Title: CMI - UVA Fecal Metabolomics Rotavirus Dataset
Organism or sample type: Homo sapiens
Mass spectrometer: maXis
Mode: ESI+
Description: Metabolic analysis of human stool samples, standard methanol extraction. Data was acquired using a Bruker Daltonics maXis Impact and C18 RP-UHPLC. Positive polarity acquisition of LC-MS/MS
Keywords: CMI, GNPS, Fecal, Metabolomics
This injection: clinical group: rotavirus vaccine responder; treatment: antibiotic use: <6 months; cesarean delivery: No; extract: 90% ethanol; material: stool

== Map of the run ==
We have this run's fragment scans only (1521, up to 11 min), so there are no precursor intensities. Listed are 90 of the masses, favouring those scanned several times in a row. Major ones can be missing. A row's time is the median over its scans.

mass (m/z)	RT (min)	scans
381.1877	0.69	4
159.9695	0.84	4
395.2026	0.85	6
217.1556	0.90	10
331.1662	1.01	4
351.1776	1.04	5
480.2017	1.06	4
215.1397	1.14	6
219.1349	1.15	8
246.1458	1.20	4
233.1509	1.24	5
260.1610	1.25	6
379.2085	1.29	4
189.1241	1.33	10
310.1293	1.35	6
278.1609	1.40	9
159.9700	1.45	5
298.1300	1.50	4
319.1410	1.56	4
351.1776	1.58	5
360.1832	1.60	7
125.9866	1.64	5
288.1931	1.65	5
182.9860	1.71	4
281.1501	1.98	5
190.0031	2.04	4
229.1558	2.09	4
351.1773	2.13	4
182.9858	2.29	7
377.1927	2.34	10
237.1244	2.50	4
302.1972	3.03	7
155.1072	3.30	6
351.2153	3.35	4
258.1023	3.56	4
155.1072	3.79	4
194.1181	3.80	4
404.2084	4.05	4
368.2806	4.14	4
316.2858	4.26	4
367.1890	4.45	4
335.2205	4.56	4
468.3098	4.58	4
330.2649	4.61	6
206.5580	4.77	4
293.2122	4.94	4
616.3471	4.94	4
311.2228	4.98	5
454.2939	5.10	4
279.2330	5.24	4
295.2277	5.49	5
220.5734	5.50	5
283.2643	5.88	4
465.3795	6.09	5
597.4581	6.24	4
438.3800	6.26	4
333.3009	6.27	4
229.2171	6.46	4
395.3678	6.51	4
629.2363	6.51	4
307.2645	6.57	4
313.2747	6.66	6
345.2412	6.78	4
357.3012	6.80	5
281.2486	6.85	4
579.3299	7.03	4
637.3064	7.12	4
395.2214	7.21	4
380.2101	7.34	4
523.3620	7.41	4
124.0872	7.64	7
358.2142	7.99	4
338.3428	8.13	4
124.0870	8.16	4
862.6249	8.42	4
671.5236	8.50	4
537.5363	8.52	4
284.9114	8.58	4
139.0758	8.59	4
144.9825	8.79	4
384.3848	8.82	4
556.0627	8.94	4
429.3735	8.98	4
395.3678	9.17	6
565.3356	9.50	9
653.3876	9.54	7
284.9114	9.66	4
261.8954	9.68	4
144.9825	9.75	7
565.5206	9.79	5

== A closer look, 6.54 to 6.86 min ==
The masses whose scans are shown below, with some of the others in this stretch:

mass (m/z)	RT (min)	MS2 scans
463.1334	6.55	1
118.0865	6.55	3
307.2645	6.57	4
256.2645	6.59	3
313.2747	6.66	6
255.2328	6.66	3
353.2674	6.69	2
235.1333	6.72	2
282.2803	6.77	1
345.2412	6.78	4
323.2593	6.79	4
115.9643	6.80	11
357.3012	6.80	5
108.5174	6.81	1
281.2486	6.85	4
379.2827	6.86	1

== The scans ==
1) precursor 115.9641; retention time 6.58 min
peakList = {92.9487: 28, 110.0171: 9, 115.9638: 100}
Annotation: Likely inorganic or metal-containing ion. A better scan would help confirm this.

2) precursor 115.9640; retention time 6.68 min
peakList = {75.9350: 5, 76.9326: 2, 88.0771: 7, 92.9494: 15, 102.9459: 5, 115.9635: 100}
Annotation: Likely inorganic or metal-containing ion.

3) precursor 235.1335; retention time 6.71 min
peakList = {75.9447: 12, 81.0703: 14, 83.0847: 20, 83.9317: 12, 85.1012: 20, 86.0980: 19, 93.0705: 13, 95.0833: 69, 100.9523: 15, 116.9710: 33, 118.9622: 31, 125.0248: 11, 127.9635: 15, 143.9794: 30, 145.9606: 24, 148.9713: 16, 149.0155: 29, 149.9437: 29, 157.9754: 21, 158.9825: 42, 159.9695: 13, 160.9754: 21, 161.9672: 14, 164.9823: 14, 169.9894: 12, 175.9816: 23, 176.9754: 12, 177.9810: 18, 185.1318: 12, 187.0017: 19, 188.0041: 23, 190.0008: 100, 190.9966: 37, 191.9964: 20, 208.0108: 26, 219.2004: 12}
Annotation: By mass alone: 93.0705 C7H9+, 85.1012 C6H13+, 81.0703 C6H9+. No confident formula. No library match.

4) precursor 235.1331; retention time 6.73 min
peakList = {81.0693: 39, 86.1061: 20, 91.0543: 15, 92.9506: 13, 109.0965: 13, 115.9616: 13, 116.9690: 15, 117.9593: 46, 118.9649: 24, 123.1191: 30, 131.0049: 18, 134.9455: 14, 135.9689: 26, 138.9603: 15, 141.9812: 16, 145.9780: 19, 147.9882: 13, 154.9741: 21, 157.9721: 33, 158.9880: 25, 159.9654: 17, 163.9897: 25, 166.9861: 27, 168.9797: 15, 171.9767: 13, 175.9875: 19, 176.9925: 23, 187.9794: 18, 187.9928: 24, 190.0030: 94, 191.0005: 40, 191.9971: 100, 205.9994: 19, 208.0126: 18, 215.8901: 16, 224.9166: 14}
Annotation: Best ion formula, uncertain: C14H19O3+. A better scan would help confirm this. Some main peaks are unassigned, so the spectrum may be mixed.

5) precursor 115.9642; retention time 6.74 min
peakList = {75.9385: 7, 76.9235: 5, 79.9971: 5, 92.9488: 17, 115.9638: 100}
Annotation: Likely inorganic or metal-containing ion.

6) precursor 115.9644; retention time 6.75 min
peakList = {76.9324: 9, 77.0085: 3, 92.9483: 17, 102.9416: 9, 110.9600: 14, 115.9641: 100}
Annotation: Likely inorganic or metal-containing ion.

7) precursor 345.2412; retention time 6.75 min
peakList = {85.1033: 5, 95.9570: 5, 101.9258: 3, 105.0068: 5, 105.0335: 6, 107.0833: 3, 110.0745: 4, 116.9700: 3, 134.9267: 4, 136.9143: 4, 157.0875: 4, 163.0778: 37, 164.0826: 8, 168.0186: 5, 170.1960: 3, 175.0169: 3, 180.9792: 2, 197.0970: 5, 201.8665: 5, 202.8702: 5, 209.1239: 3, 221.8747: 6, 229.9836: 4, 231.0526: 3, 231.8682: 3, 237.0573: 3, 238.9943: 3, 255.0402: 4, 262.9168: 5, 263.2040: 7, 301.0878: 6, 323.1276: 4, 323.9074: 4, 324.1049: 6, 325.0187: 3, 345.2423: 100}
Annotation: Best ion formula, uncertain: C20H34NaO3+. A better scan would help confirm this.

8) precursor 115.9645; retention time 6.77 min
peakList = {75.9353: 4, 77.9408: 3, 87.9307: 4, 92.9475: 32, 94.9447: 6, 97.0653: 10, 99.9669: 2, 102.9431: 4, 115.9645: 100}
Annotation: Likely inorganic or metal-containing ion. A better scan would help confirm this.

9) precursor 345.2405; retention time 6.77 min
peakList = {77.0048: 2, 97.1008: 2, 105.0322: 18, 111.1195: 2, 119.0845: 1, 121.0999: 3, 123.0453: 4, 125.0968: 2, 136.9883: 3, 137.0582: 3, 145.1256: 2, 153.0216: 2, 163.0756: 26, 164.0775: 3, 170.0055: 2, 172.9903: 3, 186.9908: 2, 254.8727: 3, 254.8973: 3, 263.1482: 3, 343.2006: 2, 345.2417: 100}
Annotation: Best ion formula, uncertain: C20H34NaO3+.

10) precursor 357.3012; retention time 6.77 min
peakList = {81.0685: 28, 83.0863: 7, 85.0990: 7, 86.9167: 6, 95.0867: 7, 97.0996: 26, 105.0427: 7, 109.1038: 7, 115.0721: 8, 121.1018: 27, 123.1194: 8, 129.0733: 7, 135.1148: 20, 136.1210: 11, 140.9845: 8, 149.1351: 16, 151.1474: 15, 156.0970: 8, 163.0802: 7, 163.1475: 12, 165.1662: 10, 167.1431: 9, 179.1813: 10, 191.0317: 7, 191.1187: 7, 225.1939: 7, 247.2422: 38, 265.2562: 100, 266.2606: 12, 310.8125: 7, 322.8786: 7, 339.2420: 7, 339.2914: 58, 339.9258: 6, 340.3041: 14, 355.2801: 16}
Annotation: The ion is C21H41O4+. Some main peaks are unassigned, so the spectrum may be mixed.

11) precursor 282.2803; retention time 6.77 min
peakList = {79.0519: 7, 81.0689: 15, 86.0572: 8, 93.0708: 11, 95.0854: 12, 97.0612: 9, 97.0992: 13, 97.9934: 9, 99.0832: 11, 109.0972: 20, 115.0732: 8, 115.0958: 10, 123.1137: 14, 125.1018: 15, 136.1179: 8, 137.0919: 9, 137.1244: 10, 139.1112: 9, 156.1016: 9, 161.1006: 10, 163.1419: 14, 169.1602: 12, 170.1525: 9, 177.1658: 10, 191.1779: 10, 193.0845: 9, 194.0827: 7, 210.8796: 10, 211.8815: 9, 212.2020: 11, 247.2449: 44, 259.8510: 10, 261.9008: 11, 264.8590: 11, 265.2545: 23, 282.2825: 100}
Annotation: Precursor loses NH3 to 265.2545. By mass alone: 95.0854 C7H11+. No confident formula. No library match.

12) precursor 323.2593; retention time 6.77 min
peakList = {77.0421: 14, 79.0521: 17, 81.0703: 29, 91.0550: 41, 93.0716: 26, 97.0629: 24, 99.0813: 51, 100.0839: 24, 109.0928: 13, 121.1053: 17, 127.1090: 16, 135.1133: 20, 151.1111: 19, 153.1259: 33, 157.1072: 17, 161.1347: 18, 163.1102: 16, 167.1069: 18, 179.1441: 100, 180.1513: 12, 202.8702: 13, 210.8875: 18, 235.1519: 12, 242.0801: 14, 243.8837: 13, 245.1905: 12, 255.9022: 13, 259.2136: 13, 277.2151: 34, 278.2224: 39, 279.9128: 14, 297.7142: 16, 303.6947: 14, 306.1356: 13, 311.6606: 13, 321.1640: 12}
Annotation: The ion is C20H35O3+. Some main peaks are unassigned, so the spectrum may be mixed.

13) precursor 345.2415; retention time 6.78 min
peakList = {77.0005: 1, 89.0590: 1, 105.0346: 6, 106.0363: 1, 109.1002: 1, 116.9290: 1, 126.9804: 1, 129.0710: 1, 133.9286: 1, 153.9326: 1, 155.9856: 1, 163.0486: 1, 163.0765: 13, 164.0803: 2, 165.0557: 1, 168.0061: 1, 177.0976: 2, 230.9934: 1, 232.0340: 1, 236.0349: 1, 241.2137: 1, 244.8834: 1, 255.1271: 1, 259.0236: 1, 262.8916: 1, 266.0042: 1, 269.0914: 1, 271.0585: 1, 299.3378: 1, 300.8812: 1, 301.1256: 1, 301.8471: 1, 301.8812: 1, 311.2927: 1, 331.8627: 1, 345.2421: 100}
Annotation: Best ion formula, uncertain: C20H34NaO3+. A better scan would help confirm this.
Assigned peaks:
345.2421 C20H34NaO3+ (precursor)
163.0765 C10H11O2+
129.0710 C10H9+
105.0346 C7H5O+
77.0005 C3H2NaO+

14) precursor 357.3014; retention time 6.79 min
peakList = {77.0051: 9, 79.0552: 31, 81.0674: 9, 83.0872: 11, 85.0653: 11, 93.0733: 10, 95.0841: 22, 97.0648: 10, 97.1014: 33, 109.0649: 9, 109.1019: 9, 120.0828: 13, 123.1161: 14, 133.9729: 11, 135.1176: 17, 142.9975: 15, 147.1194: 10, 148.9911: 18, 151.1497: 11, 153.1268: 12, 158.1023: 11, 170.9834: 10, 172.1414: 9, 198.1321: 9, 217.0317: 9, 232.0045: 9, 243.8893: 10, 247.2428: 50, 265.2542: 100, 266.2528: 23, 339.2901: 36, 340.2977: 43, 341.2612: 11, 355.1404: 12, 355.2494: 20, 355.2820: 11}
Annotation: The ion is C21H41O4+.
Assigned peaks:
339.2901 C21H39O3+ loss of H2O
265.2542 C18H33O+ loss of C3H8O3
247.2428 C18H31+
153.1268 C10H17O+
135.1176 C10H15+
123.1161 C9H15+
109.1019 C8H13+
109.0649 C7H9O+
97.1014 C7H13+
97.0648 C6H9O+
85.0653 C5H9O+
79.0552 C6H7+

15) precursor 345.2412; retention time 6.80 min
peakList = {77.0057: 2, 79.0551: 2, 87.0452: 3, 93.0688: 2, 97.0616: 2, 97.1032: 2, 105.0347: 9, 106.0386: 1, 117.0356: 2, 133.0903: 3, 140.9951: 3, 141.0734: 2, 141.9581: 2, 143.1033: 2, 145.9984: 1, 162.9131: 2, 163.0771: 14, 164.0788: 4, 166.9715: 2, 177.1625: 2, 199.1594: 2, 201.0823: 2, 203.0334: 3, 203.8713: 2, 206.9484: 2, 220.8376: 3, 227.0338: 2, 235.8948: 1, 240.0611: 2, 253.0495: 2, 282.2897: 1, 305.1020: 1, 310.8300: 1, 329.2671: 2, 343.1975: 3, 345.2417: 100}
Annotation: Best ion formula, uncertain: C20H34NaO3+. A better scan would help confirm this.

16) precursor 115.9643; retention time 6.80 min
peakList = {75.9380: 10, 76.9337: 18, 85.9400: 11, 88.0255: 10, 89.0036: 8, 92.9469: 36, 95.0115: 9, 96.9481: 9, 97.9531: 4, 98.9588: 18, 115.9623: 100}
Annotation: Likely inorganic or metal-containing ion.

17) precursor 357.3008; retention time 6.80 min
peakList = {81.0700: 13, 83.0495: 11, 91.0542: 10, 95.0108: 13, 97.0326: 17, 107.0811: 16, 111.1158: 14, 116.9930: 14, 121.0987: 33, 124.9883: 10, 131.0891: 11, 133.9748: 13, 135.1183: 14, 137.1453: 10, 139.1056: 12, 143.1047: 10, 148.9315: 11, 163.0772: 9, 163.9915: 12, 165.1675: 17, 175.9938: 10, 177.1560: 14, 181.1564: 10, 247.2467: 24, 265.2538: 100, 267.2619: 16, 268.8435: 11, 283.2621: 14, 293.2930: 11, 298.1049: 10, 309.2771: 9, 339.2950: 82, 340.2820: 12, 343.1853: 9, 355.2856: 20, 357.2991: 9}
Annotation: C21H41O4+; most likely C21H40O4 as [M+H]+. No structure assigned.

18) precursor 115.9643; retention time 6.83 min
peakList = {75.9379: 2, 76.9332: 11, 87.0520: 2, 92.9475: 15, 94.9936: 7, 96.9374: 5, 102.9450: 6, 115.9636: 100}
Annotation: Likely inorganic or metal-containing ion.

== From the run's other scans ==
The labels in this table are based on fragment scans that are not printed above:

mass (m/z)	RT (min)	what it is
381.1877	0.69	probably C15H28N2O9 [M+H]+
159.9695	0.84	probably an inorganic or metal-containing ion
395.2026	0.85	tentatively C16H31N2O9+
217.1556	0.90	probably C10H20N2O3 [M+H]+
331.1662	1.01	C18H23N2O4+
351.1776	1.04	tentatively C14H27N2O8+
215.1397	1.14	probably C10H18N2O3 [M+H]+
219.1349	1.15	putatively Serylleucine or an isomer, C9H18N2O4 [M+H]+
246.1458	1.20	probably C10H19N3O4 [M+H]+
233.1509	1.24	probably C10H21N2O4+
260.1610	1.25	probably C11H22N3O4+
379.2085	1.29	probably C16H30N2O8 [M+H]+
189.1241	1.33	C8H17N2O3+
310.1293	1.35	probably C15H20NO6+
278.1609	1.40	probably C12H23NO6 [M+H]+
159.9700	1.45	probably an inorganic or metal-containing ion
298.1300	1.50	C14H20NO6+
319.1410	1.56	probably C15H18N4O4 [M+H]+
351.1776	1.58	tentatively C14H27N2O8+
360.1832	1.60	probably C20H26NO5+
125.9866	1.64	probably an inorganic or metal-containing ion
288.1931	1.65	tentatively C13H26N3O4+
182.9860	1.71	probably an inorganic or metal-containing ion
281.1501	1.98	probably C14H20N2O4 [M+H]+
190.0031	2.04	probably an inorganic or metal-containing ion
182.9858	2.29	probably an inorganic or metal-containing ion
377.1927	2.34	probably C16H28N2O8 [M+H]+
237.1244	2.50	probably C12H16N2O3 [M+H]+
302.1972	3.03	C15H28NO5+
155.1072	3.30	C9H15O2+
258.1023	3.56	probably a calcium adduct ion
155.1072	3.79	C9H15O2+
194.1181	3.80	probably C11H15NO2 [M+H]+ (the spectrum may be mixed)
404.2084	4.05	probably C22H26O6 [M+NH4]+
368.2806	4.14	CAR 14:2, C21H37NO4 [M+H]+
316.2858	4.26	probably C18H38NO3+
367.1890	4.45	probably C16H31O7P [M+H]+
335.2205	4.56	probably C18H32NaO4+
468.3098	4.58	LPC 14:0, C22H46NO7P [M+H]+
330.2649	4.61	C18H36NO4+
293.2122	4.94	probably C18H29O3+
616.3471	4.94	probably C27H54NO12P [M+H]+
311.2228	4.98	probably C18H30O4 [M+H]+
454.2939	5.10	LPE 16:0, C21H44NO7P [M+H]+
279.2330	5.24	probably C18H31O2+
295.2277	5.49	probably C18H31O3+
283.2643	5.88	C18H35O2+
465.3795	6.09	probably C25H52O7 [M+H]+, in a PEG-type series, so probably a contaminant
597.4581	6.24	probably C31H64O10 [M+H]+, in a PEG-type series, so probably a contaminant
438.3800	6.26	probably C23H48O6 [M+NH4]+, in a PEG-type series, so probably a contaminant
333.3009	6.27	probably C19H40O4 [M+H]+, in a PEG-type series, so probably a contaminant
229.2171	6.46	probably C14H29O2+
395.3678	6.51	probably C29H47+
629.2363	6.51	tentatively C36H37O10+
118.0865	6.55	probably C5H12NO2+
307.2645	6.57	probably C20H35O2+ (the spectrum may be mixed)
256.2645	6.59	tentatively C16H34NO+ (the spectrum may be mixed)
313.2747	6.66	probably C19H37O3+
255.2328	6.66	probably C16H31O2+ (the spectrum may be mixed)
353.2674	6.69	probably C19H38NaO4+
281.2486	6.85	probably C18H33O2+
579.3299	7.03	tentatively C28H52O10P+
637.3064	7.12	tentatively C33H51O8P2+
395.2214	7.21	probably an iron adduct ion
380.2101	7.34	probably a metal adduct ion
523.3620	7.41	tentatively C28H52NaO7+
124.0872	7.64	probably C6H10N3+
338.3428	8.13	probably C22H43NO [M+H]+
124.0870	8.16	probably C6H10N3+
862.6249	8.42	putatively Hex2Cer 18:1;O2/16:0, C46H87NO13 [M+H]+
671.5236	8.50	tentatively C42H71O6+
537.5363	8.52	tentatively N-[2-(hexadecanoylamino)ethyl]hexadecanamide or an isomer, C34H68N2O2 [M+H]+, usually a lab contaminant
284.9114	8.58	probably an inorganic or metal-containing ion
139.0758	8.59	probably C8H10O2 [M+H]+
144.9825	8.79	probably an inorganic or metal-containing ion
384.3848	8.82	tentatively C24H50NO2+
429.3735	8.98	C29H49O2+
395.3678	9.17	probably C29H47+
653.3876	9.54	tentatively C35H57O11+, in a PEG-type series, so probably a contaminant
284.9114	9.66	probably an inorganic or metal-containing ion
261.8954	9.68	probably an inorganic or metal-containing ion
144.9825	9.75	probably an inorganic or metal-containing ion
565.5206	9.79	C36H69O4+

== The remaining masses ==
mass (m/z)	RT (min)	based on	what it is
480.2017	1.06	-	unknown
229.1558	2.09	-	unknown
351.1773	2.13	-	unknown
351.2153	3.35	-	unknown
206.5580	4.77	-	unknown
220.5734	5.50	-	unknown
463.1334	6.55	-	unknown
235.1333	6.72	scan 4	tentatively C14H19O3+ (the spectrum may be mixed)
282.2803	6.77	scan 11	unknown
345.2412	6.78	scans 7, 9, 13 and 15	tentatively C20H34NaO3+
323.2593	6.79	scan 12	probably C20H35O3+ (the spectrum may be mixed)
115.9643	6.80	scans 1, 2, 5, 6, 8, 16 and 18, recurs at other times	probably an inorganic or metal-containing ion (perhaps background, or a peak's tail)
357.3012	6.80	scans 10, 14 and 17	probably C21H40O4 [M+H]+
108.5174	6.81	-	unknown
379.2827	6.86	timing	probably [M+Na]+ of the molecule that gives 357.3012 (C21H40O4)
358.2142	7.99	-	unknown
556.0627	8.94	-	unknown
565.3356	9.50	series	likely a PEG-type polymer or detergent, in a series 44.026 Da apart in neutral mass

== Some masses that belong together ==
- At 6.80 min, 2 masses probably come from one molecule, C21H40O4: 357.3012 [M+H]+ and 379.2827 [M+Na]+.